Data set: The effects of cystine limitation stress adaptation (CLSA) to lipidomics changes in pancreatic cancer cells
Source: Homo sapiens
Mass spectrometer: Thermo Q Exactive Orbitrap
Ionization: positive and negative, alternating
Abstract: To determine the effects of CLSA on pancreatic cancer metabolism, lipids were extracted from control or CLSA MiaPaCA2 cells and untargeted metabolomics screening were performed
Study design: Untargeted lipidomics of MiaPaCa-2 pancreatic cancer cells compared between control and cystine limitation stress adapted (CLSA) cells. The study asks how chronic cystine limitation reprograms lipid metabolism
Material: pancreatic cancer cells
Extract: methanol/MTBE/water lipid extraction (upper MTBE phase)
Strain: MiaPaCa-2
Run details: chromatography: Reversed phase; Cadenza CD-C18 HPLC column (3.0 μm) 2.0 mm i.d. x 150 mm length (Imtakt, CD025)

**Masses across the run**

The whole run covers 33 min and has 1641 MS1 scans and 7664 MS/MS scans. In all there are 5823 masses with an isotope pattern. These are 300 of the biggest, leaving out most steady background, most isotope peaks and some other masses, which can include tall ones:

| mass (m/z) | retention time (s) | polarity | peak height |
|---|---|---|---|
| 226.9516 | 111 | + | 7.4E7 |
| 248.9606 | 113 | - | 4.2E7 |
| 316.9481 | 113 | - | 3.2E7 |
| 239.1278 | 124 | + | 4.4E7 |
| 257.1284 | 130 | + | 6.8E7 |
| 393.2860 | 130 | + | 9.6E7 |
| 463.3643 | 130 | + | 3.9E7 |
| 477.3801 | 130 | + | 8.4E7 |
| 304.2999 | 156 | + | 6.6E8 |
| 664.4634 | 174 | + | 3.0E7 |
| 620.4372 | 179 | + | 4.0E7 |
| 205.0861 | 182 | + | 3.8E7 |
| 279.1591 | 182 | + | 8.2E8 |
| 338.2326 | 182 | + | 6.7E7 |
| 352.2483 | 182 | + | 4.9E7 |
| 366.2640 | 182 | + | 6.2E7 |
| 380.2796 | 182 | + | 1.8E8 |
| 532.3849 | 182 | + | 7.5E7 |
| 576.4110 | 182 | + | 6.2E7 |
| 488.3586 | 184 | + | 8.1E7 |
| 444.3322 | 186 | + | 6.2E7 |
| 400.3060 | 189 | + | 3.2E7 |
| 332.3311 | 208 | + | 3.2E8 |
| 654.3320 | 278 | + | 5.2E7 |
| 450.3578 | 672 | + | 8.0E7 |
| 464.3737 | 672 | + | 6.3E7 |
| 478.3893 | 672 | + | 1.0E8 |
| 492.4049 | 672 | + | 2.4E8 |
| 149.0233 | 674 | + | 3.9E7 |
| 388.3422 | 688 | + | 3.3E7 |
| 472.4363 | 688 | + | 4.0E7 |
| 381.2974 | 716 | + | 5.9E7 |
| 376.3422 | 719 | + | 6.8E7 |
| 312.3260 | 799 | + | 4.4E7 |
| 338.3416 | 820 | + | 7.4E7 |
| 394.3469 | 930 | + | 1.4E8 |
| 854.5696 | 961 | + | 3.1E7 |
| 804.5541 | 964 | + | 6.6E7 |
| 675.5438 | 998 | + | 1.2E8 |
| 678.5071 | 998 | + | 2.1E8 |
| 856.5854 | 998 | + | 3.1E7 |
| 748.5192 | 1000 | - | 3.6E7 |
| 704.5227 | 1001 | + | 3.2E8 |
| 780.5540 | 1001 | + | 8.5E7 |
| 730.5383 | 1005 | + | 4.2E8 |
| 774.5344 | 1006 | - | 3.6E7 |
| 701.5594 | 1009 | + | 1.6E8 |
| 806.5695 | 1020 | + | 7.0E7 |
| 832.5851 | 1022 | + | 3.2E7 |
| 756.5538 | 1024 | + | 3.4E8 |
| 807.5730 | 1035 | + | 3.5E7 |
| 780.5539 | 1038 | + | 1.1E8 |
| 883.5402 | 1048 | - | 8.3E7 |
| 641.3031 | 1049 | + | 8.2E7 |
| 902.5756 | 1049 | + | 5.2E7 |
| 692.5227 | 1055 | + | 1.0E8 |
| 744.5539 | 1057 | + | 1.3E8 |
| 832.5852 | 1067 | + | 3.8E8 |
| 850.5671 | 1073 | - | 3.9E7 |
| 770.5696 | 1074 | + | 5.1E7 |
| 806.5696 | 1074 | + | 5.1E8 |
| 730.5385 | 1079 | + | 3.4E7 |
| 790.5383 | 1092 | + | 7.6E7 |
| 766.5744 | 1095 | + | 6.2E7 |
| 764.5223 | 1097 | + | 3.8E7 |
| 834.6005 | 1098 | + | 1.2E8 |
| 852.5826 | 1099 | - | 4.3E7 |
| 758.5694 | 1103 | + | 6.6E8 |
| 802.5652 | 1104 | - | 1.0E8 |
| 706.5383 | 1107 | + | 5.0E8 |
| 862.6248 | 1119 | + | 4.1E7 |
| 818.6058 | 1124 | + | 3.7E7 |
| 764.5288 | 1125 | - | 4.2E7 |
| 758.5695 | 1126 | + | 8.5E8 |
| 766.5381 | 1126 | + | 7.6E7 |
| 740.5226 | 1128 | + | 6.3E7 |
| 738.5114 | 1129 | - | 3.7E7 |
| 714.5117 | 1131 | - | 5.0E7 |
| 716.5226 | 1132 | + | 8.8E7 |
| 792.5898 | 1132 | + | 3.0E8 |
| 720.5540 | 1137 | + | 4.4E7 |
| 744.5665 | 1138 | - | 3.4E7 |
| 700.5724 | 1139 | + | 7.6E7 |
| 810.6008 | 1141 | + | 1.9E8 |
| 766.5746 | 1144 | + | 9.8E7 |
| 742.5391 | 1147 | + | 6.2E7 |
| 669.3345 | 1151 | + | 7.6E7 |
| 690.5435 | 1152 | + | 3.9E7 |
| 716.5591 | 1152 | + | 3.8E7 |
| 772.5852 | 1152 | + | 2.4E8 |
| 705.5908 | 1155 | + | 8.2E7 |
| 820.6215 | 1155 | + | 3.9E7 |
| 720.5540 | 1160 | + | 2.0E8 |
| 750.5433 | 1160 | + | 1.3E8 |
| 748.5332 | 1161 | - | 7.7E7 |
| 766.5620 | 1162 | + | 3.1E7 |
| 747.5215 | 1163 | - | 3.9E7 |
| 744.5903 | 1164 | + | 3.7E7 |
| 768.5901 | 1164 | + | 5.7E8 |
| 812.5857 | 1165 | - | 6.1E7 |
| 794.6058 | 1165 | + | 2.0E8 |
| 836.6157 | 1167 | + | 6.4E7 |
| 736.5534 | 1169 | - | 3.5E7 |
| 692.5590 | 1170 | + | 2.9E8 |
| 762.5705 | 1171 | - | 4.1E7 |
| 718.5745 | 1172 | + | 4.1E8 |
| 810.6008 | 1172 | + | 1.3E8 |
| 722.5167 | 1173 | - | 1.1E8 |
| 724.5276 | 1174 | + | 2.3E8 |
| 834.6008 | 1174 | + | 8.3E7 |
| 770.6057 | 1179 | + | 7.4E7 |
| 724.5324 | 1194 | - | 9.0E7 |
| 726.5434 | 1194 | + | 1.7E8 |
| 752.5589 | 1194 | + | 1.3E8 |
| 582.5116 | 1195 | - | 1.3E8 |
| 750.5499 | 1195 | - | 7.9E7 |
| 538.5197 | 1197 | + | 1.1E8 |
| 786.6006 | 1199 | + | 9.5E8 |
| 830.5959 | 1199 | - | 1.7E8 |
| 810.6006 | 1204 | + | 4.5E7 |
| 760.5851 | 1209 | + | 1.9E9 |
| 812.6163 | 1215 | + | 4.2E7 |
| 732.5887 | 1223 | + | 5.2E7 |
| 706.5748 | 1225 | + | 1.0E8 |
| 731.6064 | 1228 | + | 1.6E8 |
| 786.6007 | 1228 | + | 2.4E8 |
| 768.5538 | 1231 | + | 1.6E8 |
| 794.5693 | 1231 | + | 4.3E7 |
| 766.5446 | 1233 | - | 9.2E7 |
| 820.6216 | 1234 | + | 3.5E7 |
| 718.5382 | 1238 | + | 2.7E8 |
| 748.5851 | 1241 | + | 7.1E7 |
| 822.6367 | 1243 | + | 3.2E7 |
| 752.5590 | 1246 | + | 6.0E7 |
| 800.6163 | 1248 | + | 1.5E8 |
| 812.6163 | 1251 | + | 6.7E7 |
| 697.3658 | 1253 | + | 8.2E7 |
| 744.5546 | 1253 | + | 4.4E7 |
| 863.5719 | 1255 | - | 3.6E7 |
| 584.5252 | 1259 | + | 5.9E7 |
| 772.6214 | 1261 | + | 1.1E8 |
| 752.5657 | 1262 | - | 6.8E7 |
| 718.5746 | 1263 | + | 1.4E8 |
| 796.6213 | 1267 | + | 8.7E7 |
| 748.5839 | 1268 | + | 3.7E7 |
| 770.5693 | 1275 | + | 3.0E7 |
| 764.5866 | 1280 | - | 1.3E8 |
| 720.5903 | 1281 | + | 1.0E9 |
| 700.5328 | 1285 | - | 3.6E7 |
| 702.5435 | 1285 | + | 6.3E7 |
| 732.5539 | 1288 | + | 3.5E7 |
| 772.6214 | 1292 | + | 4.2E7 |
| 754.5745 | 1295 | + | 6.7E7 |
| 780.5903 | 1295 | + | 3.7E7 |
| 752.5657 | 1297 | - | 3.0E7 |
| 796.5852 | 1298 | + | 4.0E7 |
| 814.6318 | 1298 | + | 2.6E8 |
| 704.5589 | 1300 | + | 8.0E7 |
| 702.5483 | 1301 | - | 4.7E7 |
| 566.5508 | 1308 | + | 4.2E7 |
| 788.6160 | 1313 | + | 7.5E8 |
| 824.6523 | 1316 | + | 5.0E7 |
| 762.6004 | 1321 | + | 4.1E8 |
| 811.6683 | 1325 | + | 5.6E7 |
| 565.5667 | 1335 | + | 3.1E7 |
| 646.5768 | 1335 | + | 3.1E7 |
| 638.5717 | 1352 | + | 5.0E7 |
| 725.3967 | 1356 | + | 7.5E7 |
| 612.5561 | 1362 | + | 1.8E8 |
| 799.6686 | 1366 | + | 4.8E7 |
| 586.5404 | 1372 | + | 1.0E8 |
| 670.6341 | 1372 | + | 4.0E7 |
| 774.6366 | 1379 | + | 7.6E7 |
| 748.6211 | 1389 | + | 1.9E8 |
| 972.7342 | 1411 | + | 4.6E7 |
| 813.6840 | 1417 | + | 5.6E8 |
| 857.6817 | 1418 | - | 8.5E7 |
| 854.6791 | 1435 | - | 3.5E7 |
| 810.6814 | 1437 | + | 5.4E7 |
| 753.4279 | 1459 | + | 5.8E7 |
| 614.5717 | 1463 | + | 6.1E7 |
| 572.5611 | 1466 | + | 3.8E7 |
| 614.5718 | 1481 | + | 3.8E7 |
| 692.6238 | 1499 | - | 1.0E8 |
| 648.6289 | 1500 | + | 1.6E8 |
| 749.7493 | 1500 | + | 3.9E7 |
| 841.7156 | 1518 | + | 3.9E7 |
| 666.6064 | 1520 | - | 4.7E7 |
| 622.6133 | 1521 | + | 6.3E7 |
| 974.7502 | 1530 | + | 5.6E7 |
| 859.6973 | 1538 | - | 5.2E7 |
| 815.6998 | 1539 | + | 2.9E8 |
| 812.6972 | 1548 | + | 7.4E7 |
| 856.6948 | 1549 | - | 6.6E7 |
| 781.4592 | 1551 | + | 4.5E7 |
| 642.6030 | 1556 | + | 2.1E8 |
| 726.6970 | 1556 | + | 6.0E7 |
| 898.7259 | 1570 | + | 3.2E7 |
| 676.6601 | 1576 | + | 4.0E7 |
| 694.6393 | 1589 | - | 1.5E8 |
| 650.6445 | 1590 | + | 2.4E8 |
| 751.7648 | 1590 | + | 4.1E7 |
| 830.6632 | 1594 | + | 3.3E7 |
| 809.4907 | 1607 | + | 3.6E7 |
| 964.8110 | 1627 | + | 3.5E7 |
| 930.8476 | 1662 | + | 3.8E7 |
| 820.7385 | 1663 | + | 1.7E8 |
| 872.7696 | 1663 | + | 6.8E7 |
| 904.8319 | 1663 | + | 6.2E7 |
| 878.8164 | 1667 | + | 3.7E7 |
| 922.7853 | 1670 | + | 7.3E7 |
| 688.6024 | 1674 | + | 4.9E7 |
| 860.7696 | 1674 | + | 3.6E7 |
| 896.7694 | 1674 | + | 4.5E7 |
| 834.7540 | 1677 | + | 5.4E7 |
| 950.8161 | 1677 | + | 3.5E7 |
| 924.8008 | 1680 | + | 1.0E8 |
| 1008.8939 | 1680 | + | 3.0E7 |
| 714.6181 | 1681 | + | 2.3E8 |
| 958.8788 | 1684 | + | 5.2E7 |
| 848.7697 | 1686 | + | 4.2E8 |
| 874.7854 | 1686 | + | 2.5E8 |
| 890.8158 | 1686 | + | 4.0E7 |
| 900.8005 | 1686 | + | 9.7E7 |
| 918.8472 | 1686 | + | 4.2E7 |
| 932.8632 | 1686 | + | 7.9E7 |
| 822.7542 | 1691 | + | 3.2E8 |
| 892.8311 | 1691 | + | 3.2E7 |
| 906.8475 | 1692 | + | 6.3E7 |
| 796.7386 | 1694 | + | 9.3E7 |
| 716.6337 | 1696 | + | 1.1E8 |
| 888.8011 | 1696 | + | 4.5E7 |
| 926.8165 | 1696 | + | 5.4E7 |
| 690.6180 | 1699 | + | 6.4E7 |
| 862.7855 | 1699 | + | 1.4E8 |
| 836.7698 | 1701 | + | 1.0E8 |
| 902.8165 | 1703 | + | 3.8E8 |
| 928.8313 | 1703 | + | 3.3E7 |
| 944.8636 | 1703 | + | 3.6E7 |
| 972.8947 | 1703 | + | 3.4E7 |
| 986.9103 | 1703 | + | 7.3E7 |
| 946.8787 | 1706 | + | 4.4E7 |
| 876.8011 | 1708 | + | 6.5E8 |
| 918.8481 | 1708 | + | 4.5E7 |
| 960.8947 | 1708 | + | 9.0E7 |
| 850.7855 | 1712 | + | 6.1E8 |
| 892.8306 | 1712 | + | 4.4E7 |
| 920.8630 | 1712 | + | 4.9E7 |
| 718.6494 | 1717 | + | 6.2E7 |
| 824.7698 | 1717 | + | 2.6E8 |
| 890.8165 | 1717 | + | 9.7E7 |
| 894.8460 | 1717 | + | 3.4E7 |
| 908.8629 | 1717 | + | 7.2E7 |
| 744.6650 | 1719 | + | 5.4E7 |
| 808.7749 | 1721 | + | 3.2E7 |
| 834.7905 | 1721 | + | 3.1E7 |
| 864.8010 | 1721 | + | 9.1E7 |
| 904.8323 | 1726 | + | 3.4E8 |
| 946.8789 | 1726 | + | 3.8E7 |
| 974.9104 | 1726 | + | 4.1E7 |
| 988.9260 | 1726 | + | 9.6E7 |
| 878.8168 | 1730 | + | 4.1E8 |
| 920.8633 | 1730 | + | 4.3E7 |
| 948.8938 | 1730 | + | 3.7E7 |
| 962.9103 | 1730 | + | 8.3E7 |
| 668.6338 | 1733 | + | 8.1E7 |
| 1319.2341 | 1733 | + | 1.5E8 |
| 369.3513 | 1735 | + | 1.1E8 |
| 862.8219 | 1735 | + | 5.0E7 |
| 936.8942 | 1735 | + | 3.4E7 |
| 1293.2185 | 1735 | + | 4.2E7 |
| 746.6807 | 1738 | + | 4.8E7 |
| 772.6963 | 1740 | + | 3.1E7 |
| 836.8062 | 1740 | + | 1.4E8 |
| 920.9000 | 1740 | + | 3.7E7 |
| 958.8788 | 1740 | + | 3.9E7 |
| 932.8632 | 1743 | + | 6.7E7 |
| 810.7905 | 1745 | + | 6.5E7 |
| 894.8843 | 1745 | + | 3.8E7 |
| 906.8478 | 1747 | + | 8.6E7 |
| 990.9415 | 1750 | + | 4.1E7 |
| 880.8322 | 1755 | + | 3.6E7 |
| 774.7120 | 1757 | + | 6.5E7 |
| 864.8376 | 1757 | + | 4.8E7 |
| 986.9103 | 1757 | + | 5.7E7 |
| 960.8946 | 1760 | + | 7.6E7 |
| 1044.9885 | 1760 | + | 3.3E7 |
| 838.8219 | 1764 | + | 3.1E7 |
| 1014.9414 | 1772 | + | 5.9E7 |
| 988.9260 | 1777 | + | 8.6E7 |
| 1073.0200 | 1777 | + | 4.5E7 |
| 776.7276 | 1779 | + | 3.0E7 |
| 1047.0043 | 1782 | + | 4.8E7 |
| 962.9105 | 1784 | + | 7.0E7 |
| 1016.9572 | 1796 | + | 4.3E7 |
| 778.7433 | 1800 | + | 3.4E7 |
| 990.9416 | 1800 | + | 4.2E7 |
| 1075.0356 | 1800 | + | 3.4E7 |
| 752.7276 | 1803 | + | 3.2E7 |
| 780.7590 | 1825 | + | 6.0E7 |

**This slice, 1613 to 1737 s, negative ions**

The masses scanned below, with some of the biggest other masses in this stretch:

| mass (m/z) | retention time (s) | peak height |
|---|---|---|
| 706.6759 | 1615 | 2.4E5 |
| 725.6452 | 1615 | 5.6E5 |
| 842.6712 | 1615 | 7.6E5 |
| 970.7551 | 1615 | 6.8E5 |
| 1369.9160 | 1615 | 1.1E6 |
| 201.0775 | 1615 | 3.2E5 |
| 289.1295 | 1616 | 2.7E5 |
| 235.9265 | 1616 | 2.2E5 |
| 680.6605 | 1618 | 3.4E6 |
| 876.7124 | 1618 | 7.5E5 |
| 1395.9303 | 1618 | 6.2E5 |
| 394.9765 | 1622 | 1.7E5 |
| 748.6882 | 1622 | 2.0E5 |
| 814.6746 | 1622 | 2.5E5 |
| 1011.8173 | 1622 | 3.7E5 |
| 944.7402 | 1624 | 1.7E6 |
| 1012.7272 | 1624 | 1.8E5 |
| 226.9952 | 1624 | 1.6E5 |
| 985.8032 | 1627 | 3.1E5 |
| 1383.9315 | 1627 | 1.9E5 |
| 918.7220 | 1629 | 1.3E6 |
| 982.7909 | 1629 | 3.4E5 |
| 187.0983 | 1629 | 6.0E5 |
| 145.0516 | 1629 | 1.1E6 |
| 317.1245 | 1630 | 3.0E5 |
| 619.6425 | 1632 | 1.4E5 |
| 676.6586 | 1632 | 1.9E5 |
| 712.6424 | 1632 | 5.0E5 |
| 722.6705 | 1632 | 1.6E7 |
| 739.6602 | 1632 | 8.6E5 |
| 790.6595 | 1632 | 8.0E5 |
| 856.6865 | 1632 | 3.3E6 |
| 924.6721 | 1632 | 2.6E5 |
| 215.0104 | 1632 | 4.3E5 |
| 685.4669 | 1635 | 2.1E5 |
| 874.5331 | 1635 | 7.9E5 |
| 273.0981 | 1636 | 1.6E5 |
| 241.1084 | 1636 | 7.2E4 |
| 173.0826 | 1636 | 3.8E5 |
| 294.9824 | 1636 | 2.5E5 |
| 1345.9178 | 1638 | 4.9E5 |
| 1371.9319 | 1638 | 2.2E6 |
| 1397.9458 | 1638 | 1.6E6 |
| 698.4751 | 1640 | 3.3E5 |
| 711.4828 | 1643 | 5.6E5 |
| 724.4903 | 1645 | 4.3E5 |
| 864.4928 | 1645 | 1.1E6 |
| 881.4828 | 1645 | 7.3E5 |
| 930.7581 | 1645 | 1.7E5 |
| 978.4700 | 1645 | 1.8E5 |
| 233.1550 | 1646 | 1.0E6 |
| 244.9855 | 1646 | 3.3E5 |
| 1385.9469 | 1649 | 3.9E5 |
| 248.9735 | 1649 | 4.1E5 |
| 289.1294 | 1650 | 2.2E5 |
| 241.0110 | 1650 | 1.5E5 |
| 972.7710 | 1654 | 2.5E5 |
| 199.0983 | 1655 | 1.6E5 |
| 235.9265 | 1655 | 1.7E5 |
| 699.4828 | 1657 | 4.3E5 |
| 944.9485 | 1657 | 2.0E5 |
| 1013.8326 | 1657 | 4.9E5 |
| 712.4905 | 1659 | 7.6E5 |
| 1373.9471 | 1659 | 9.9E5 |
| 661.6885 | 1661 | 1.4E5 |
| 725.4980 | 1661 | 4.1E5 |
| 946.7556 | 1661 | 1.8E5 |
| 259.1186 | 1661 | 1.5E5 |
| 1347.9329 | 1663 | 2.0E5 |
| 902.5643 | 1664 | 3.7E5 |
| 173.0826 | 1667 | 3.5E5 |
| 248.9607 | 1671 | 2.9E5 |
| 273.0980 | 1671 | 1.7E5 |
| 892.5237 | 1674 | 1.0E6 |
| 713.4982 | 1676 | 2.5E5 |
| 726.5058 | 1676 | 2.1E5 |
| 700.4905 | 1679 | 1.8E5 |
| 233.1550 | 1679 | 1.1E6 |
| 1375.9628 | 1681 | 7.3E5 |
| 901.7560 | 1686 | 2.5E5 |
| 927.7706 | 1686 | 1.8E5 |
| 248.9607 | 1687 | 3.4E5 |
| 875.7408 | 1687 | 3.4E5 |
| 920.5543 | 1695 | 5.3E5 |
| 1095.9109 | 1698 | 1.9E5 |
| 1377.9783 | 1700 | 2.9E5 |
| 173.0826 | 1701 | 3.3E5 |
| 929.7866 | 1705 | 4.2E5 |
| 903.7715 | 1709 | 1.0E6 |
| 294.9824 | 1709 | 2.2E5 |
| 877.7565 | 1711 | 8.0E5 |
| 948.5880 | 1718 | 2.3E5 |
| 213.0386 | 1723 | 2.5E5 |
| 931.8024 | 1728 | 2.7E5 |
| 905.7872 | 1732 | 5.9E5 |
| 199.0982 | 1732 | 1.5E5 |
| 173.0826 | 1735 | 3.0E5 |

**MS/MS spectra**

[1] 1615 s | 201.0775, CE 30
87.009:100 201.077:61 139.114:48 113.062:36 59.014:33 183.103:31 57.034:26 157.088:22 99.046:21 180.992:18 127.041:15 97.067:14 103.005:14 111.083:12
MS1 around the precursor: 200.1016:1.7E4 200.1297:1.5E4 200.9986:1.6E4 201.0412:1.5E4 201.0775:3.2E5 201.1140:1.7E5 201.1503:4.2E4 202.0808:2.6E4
Best ion formula, uncertain: C9H13O5-.
Fragment ions:
201.077 = precursor
157.088 = C8H13O3- (loss of CO2)
127.041 = C6H7O3- (loss of C3H6O2)
113.062 = C6H9O2- (loss of C3H4O3)
111.083 = C7H11O- (loss of C2H2O4)
103.005 = C3H3O4- (loss of C6H10O)
99.046 = C5H7O2-
97.067 = C6H9O-
87.009 = C3H3O3-
59.014 = C2H3O2-
57.034 = C3H5O-

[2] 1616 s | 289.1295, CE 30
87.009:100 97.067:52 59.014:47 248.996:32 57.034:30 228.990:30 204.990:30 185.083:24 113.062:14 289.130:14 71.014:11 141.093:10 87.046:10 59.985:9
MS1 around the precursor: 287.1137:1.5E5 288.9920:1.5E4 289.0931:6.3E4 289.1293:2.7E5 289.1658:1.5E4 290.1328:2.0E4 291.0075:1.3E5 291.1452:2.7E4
Best ion formula, uncertain: C13H21O7-.
Fragment ions:
289.130 = precursor
185.083 = C9H13O4-
113.062 = C6H9O2-
97.067 = C6H9O-
87.046 = C4H7O2-
87.009 = C3H3O3-
71.014 = C3H3O2-
59.014 = C2H3O2-
57.034 = C3H5O-

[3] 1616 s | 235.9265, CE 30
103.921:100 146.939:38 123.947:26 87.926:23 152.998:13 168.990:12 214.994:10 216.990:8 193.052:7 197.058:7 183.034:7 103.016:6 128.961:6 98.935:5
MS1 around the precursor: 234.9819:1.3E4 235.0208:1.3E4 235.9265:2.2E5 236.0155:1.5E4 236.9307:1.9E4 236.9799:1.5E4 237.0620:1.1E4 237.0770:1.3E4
Reads as inorganic or metal-containing ion.

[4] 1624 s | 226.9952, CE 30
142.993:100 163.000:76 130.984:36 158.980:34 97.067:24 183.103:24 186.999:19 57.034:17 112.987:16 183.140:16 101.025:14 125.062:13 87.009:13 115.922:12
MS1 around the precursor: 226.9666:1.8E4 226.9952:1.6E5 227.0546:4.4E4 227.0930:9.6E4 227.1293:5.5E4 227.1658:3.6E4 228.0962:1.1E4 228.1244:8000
Ion formula C5H2F7O2-; adduct and structure open. The spectrum may be mixed.

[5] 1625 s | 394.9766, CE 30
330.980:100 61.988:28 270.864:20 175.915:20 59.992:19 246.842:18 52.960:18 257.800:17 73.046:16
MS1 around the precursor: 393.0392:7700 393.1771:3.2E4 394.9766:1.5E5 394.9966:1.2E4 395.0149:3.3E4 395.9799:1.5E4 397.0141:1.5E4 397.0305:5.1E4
Reads as inorganic or metal-containing ion.

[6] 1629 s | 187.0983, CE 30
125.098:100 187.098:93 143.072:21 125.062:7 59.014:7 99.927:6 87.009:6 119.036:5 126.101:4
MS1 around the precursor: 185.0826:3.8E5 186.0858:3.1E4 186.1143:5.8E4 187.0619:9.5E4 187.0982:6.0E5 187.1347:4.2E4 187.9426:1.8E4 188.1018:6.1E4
C9H15O4-; most likely C9H16O4 as [M-H]-. No structure assigned.
Fragment ions:
187.098 = precursor
143.072 = C7H11O3- (loss of C2H4O)
125.098 = C8H13O- (loss of CH2O3)
125.062 = C7H9O2- (loss of C2H6O2)
119.036 = C4H7O4- (loss of C5H8)
87.009 = C3H3O3-
59.014 = C2H3O2-
Chance of each structure for C9H16O4 [M-H]-:
0.17 Azelaic acid, O=C(O)CCCCCCCC(=O)O
0.04 Aspinonene, CC(O)C=CC(O)(CO)C1OC1C
0.79 none of these

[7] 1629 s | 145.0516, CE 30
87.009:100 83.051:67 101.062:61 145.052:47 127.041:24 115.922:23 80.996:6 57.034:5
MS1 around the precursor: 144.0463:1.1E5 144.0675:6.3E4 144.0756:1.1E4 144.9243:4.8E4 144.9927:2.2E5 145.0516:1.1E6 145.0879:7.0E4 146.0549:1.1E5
Best ion formula, uncertain: C6H9O4-.
Fragment ions:
145.052 = precursor
127.041 = C6H7O3- (loss of H2O)
101.062 = C5H9O2- (loss of CO2)
87.009 = C3H3O3- (loss of C3H6O)
83.051 = C5H7O- (loss of CH2O3)
57.034 = C3H5O- (loss of C3H4O3)

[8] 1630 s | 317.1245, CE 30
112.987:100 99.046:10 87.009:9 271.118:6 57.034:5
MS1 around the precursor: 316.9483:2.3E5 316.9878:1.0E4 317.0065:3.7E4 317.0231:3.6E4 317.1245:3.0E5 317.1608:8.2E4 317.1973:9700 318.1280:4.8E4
Ion formula C14H21O8-; adduct and structure open. This scan alone may not settle the call. The spectrum may be mixed.

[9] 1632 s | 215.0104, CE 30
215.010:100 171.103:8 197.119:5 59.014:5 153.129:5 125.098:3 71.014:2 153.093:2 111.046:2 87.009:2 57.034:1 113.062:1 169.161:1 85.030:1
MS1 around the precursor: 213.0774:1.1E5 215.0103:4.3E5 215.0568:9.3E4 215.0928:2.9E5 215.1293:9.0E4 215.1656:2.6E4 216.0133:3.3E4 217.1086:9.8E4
Fragments with one fitting formula: 87.009 C3H3O3-, 85.030 C4H5O2-, 71.014 C3H3O2-, 59.014 C2H3O2-, 57.034 C3H5O-. The spectrum may be mixed.

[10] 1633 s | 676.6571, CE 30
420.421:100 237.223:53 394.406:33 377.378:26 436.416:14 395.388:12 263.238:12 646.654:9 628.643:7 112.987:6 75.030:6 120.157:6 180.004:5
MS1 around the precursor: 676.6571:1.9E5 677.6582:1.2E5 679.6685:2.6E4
Tentatively the lipid Cer 44:1;O2 (C44H87NO3, [M-H]-).
Fragment ions:
646.654 = C43H84NO2- (loss of CH2O)
628.643 = C43H82NO- (loss of CH4O2)
436.416 = C28H54NO2-
420.421 = C28H54NO-
395.388 = C26H51O2-
394.406 = C26H52NO-
377.378 = C26H49O-
263.238 = C18H31O-
237.223 = C16H29O-

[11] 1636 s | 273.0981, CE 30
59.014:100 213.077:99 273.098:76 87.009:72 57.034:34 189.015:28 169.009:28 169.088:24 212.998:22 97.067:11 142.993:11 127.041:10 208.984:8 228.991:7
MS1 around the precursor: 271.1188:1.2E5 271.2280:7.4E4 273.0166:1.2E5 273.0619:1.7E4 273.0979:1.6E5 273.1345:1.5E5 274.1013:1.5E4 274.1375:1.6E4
Ion formula C12H17O7-; adduct and structure open.
Fragment ions:
273.098 = precursor
213.077 = C10H13O5- (loss of C2H4O2)
169.088 = C9H13O3-
127.041 = C6H7O3-
97.067 = C6H9O-
87.009 = C3H3O3-
59.014 = C2H3O2-
57.034 = C3H5O-

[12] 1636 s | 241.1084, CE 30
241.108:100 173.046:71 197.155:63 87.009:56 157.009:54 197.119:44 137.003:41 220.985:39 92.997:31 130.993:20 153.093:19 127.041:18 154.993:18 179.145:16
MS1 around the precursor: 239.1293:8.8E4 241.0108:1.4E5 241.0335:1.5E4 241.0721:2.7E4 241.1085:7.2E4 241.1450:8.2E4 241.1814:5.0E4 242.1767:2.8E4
Best ion formula, uncertain: C12H17O5-. This spectrum alone may not be enough to confirm it. The spectrum may be mixed.

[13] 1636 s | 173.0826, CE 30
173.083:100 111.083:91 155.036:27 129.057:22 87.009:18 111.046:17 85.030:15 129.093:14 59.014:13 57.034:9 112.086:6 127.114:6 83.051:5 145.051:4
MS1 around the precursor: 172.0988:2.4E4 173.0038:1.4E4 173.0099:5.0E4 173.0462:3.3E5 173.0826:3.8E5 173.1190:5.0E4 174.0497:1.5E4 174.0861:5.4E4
C8H13O4-; most likely C8H14O4 as [M-H]-. No structure assigned.
Fragment ions:
173.083 = precursor
145.051 = C6H9O4- (loss of C2H4)
129.093 = C7H13O2- (loss of CO2)
129.057 = C6H9O3- (loss of C2H4O)
111.083 = C7H11O- (loss of CH2O3)
111.046 = C6H7O2- (loss of C2H6O2)
87.009 = C3H3O3- (loss of C5H10O)
85.030 = C4H5O2- (loss of C4H8O2)
83.051 = C5H7O- (loss of C3H6O3)
59.014 = C2H3O2-
57.034 = C3H5O-

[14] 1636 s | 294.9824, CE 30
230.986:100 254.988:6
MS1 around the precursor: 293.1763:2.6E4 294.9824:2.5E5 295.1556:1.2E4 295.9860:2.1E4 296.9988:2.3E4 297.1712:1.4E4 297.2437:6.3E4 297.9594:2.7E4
C6H3F7NaO4-; most likely C5H3F7O2 as [M-H+HCOONa]-. No structure assigned. This ion alone may not settle the call.
Fragment ions:
230.986 = C5H2F6NaO2- (loss of CHFO2)

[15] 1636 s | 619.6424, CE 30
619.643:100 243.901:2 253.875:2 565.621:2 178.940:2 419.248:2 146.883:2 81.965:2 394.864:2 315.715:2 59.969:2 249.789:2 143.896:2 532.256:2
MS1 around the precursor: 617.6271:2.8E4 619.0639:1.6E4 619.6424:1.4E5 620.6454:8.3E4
Reads as inorganic or metal-containing ion.

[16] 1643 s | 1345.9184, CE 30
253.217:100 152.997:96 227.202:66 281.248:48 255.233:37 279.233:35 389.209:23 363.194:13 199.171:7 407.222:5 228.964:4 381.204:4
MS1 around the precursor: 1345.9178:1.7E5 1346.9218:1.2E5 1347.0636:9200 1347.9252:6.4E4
Tentatively the lipid CL 64:3 (C73H136O17P2, [M-H]-).
Fragment ions:
389.209 = C19H34O6P-
381.204 = C17H34O7P-
363.194 = C17H32O6P-
281.248 = C18H33O2-
279.233 = C18H31O2-
255.233 = C16H31O2-
253.217 = C16H29O2-
227.202 = C14H27O2-
199.171 = C12H23O2-
152.997 = C3H6O5P-

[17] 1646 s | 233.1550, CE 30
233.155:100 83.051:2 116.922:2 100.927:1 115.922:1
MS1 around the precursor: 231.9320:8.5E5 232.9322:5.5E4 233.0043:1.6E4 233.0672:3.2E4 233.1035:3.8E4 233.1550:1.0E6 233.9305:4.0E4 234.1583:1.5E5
Ion formula C15H21O2-; adduct and structure open.

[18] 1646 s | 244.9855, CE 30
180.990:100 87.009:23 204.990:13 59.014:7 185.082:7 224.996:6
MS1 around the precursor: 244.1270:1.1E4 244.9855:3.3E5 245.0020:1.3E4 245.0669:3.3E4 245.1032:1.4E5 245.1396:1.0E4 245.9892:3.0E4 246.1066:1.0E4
Tentative formulas, best first: C8H6O7P- 0.83. The first would be C8H7O7P as [M-H]-. Under C8H6O7P-: peaks explained: 87.009 C3H3O3-, 59.014 C2H3O2-.

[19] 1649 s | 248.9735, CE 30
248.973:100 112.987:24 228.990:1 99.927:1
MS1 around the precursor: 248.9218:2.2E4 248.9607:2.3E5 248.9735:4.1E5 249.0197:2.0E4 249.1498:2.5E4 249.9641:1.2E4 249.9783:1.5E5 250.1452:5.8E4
Reads as inorganic or metal-containing ion.

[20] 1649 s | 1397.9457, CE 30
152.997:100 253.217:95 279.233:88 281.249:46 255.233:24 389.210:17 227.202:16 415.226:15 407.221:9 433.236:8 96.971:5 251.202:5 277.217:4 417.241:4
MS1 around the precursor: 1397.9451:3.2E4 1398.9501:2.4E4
Tentatively the lipid CL 68:5 (C77H140O17P2, [M-H]-).
Fragment ions:
433.236 = C21H38O7P-
417.241 = C21H38O6P-
389.210 = C19H34O6P-
281.249 = C18H33O2-
279.233 = C18H31O2-
277.217 = C18H29O2-
255.233 = C16H31O2-
253.217 = C16H29O2-
251.202 = C16H27O2-
227.202 = C14H27O2-
152.997 = C3H6O5P-
96.971 = H2O4P-

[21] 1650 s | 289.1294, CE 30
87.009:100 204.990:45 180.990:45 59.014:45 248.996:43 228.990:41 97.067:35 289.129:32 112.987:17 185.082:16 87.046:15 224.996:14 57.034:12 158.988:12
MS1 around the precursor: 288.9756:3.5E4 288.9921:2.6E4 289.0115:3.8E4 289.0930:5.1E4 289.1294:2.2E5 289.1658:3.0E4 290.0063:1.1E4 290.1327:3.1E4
Best ion formula, uncertain: C13H21O7-.
Fragment ions:
289.129 = precursor
185.082 = C9H13O4-
97.067 = C6H9O-
87.046 = C4H7O2-
87.009 = C3H3O3-
59.014 = C2H3O2-
57.034 = C3H5O-

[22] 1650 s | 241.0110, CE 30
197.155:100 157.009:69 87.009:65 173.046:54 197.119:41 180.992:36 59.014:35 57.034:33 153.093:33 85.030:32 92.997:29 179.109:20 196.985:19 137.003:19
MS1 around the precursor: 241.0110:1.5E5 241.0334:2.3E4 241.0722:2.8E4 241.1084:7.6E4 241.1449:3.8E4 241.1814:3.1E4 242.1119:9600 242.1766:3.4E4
Best ion formula, uncertain: C6H4F7O2-. This spectrum alone may not be enough to confirm it. The spectrum may be mixed.

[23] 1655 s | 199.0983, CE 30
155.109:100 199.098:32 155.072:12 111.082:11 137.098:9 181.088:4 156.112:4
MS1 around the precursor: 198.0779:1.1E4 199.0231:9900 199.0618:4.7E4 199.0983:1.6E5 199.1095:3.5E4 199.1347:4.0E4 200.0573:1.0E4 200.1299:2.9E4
C10H15O4-; most likely C10H16O4 as [M-H]-. No structure assigned.
Fragment ions:
199.098 = precursor
181.088 = C10H13O3- (loss of H2O)
155.109 = C9H15O2- (loss of CO2)
155.072 = C8H11O3- (loss of C2H4O)
137.098 = C9H13O- (loss of CH2O3)
111.082 = C7H11O- (loss of C3H4O3)
Chance of each structure for C10H16O4 [M-H]-:
0.05 2,7-dimethyloct-4-enedioic acid, CC(CC=CCC(C)C(=O)O)C(=O)O
0.05 2,6R-Dimethyl-2E-octen-1,8-dioic acid, CC(=CCCC(C)CC(=O)O)C(=O)O
0.90 none of these

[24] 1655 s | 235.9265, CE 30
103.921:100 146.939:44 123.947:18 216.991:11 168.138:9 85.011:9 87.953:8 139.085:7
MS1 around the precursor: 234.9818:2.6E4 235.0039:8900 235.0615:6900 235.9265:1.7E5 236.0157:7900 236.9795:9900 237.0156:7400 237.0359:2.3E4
Reads as inorganic or metal-containing ion.

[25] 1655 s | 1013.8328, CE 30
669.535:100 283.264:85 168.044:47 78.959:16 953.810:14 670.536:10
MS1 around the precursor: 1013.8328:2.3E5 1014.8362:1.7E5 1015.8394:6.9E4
C58H114N2O9P-; most likely C57H113N2O7P as [M+HCOO]-. No structure assigned. Likely class: Sphingolipids.
Fragment ions:
953.810 = C56H110N2O7P- (loss of C2H4O2)
669.535 = C38H74N2O5P-
283.264 = C18H35O2-
168.044 = C4H11NO4P-
78.959 = O3P-
Chance of each structure for C57H113N2O7P [M+HCOO]-:
0.23 CCCCCCCCCCCCCC=CC(OC(=O)CCCCCCCCCCCCCCCCC)C(COP(=O)([O-])OCC[N+](C)(C)C)NC(=O)CCCCCCCCCCCCCCC
0.11 CCCCCCCCCCCC=CC(OC(=O)CCCCCCCCCCCCCCCCC)C(COP(=O)([O-])OCC[N+](C)(C)C)NC(=O)CCCCCCCCCCCCCCCCC
0.03 CCCCCCCCCCCCC=CC(OC(=O)CCCCCCCCCCCCCCCCC)C(COP(=O)([O-])OCC[N+](C)(C)C)NC(=O)CCCCCCCCCCCCCCCC
0.63 none of these

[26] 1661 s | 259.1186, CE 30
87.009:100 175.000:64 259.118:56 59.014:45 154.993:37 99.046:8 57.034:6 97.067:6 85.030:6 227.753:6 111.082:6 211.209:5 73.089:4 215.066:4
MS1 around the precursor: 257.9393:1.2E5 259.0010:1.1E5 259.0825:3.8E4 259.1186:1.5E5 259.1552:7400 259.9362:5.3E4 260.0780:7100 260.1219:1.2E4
Best ion formula, uncertain: C12H19O6-. The spectrum may be mixed.
Fragment ions:
259.118 = precursor
111.082 = C7H11O-
99.046 = C5H7O2-
97.067 = C6H9O-
87.009 = C3H3O3-
85.030 = C4H5O2-
59.014 = C2H3O2-
57.034 = C3H5O-

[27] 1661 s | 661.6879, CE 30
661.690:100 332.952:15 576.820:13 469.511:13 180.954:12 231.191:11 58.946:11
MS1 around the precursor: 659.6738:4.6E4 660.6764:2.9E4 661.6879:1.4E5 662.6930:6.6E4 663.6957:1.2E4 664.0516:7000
Reads as inorganic or metal-containing ion.

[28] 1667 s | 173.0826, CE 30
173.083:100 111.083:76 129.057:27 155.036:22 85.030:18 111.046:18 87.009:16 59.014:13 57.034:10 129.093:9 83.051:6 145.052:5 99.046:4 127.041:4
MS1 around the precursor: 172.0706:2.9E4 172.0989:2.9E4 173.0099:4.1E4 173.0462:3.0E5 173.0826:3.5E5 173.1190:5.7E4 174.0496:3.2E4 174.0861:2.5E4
C8H13O4-; most likely C8H14O4 as [M-H]-. No structure assigned.
Fragment ions:
173.083 = precursor
145.052 = C6H9O4- (loss of C2H4)
129.093 = C7H13O2- (loss of CO2)
129.057 = C6H9O3- (loss of C2H4O)
127.041 = C6H7O3- (loss of C2H6O)
111.083 = C7H11O- (loss of CH2O3)
111.046 = C6H7O2- (loss of C2H6O2)
99.046 = C5H7O2- (loss of C3H6O2)
87.009 = C3H3O3- (loss of C5H10O)
85.030 = C4H5O2- (loss of C4H8O2)
83.051 = C5H7O- (loss of C3H6O3)
59.014 = C2H3O2-
57.034 = C3H5O-

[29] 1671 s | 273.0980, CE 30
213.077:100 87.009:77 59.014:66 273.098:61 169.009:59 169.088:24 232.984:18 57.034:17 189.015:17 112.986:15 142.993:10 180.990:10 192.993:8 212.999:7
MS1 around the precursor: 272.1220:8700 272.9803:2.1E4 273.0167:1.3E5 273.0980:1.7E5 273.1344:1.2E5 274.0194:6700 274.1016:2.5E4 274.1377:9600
Ion formula C12H17O7-; adduct and structure open.
Fragment ions:
273.098 = precursor
213.077 = C10H13O5- (loss of C2H4O2)
169.088 = C9H13O3-
87.009 = C3H3O3-
59.014 = C2H3O2-
57.034 = C3H5O-

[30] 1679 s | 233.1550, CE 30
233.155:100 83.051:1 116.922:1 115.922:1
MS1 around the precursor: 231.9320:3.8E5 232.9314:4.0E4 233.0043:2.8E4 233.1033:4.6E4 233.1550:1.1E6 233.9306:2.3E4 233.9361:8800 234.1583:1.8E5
Ion formula C15H21O2-; adduct and structure open.
Fragment ions:
233.155 = precursor
83.051 = C5H7O-

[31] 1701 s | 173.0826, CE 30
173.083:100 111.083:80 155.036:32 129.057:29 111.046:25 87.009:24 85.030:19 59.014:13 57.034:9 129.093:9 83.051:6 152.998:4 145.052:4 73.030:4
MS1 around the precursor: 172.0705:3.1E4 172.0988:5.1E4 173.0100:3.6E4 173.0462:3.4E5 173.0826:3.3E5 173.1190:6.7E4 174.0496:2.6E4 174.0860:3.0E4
C8H13O4-; most likely C8H14O4 as [M-H]-. No structure assigned.
Fragment ions:
173.083 = precursor
145.052 = C6H9O4- (loss of C2H4)
129.093 = C7H13O2- (loss of CO2)
129.057 = C6H9O3- (loss of C2H4O)
111.083 = C7H11O- (loss of CH2O3)
111.046 = C6H7O2- (loss of C2H6O2)
87.009 = C3H3O3- (loss of C5H10O)
85.030 = C4H5O2- (loss of C4H8O2)
83.051 = C5H7O- (loss of C3H6O3)
73.030 = C3H5O2-
59.014 = C2H3O2-
57.034 = C3H5O-

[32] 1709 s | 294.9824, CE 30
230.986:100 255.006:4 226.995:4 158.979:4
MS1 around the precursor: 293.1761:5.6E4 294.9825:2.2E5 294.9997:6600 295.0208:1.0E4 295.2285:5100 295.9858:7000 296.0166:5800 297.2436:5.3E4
C6H3F7NaO4-; most likely C5H3F7O2 as [M-H+HCOONa]-. No structure assigned. This ion alone may not settle the call.
Fragment ions:
230.986 = C5H2F6NaO2- (loss of CHFO2)
226.995 = C5H2F7O2- (loss of CHNaO2)

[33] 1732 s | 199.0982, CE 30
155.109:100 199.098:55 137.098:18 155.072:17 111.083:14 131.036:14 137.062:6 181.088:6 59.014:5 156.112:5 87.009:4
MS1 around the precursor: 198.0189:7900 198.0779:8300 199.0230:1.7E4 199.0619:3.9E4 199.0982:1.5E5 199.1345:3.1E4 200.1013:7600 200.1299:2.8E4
C10H15O4-; most likely C10H16O4 as [M-H]-. No structure assigned.
Fragment ions:
199.098 = precursor
181.088 = C10H13O3- (loss of H2O)
155.109 = C9H15O2- (loss of CO2)
155.072 = C8H11O3- (loss of C2H4O)
137.098 = C9H13O- (loss of CH2O3)
137.062 = C8H9O2- (loss of C2H6O2)
131.036 = C5H7O4- (loss of C5H8)
111.083 = C7H11O- (loss of C3H4O3)
87.009 = C3H3O3-
59.014 = C2H3O2-
Chance of each structure for C10H16O4 [M-H]-:
0.05 2,7-dimethyloct-4-enedioic acid, CC(CC=CCC(C)C(=O)O)C(=O)O
0.05 2,6R-Dimethyl-2E-octen-1,8-dioic acid, CC(=CCCC(C)CC(=O)O)C(=O)O
0.90 none of these

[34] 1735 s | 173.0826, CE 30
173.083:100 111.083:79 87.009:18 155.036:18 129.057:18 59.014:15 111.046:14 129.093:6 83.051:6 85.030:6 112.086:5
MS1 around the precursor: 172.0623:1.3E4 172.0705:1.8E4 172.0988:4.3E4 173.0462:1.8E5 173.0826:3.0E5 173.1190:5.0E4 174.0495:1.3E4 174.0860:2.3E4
C8H13O4-; most likely C8H14O4 as [M-H]-. No structure assigned.
Fragment ions:
173.083 = precursor
129.057 = C6H9O3- (loss of C2H4O)
111.083 = C7H11O- (loss of CH2O3)
111.046 = C6H7O2- (loss of C2H6O2)
87.009 = C3H3O3- (loss of C5H10O)
85.030 = C4H5O2- (loss of C4H8O2)
83.051 = C5H7O- (loss of C3H6O3)
59.014 = C2H3O2-

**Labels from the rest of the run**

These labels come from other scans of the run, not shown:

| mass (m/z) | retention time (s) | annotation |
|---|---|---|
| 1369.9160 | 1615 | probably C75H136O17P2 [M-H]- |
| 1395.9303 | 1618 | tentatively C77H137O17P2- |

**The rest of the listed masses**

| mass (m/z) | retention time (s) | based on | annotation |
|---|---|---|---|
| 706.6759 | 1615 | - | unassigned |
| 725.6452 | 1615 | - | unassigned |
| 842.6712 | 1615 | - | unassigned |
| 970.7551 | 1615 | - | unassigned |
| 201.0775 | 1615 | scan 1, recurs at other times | tentatively C9H13O5- (perhaps background, or a peak's tail) |
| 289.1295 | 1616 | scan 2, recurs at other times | tentatively C13H21O7- (perhaps background, or a peak's tail) |
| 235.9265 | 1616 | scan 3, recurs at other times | probably an inorganic or metal-containing ion (perhaps background, or a peak's tail) |
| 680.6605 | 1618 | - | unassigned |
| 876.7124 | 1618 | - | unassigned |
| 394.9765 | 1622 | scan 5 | probably an inorganic or metal-containing ion |
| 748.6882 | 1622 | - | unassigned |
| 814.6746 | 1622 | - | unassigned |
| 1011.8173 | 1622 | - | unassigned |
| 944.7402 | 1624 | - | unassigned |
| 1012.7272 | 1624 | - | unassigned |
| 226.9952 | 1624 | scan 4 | probably C5H2F7O2- (the spectrum may be mixed) |
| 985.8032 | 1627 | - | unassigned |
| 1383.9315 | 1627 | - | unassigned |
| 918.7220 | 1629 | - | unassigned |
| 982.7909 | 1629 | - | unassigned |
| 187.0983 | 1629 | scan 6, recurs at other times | probably C9H16O4 [M-H]- (perhaps background, or a peak's tail) |
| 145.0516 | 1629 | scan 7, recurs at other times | tentatively C6H9O4- (perhaps background, or a peak's tail) |
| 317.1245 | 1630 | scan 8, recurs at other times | probably C14H21O8- (the spectrum may be mixed) (perhaps background, or a peak's tail) |
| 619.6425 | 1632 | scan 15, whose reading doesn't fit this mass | unassigned |
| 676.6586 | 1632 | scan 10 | tentatively Cer 44:1;O2, C44H87NO3 [M-H]- |
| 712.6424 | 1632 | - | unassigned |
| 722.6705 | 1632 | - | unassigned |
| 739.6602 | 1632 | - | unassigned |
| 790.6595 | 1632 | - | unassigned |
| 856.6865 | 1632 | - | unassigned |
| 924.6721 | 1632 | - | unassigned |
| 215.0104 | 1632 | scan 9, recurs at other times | unassigned (perhaps background, or a peak's tail) |
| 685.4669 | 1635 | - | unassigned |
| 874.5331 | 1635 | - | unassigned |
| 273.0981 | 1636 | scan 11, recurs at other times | C12H17O7- (perhaps background, or a peak's tail) |
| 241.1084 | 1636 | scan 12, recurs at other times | tentatively C12H17O5- (the spectrum may be mixed) (perhaps background, or a peak's tail) |
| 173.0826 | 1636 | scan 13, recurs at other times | probably C8H14O4 [M-H]- (perhaps background, or a peak's tail) |
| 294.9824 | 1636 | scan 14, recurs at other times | probably C5H3F7O2 [M-H+HCOONa]- (perhaps background, or a peak's tail) |
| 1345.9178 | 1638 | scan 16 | tentatively CL 64:3, C73H136O17P2 [M-H]- |
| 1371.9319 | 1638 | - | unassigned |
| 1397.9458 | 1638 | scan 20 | tentatively CL 68:5, C77H140O17P2 [M-H]- |
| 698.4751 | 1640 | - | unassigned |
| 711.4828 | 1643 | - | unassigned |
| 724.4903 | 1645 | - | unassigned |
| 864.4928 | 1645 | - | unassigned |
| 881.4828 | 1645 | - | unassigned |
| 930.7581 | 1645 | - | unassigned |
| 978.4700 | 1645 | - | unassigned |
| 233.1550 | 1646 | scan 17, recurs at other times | probably C15H21O2- (perhaps background, or a peak's tail) |
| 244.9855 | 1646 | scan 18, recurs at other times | unassigned (perhaps background, or a peak's tail) |
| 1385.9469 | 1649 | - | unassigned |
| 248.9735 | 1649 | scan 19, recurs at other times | probably an inorganic or metal-containing ion (perhaps background, or a peak's tail) |
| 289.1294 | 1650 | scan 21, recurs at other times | tentatively C13H21O7- (perhaps background, or a peak's tail) |
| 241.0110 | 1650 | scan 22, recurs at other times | tentatively C6H4F7O2- (the spectrum may be mixed) (perhaps background, or a peak's tail) |
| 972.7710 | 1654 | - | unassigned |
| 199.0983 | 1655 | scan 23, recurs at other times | probably C10H16O4 [M-H]- (perhaps background, or a peak's tail) |
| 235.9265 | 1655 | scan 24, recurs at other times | probably an inorganic or metal-containing ion (perhaps background, or a peak's tail) |
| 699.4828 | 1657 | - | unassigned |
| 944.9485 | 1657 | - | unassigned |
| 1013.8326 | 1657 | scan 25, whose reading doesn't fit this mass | unassigned |
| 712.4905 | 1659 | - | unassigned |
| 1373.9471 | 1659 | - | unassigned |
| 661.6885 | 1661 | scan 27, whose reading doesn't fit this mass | unassigned |
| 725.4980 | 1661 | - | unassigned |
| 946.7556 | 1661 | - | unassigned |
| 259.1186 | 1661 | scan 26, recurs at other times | tentatively C12H19O6- (the spectrum may be mixed) (perhaps background, or a peak's tail) |
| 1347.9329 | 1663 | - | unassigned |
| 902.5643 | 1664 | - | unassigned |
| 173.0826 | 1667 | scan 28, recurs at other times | probably C8H14O4 [M-H]- (perhaps background, or a peak's tail) |
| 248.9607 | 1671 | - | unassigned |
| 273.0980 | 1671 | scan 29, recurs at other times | C12H17O7- (perhaps background, or a peak's tail) |
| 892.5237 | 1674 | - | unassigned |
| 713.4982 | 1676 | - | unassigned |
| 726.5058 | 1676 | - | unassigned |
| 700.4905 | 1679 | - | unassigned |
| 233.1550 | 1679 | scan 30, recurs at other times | C15H21O2- (perhaps background, or a peak's tail) |
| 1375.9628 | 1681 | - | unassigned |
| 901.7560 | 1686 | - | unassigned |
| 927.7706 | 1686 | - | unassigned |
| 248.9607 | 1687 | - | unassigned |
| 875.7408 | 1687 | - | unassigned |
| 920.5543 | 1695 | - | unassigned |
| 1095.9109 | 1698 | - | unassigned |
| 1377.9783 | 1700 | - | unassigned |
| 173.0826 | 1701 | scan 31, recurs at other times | probably C8H14O4 [M-H]- (perhaps background, or a peak's tail) |
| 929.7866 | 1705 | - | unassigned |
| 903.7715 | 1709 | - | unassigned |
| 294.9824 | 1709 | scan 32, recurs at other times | probably C5H3F7O2 [M-H+HCOONa]- (perhaps background, or a peak's tail) |
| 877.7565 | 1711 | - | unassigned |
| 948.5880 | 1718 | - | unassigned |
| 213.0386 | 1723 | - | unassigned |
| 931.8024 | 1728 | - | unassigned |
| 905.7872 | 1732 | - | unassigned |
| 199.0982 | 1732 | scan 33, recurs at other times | probably C10H16O4 [M-H]- (perhaps background, or a peak's tail) |
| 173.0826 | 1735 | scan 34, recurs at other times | probably C8H14O4 [M-H]- (perhaps background, or a peak's tail) |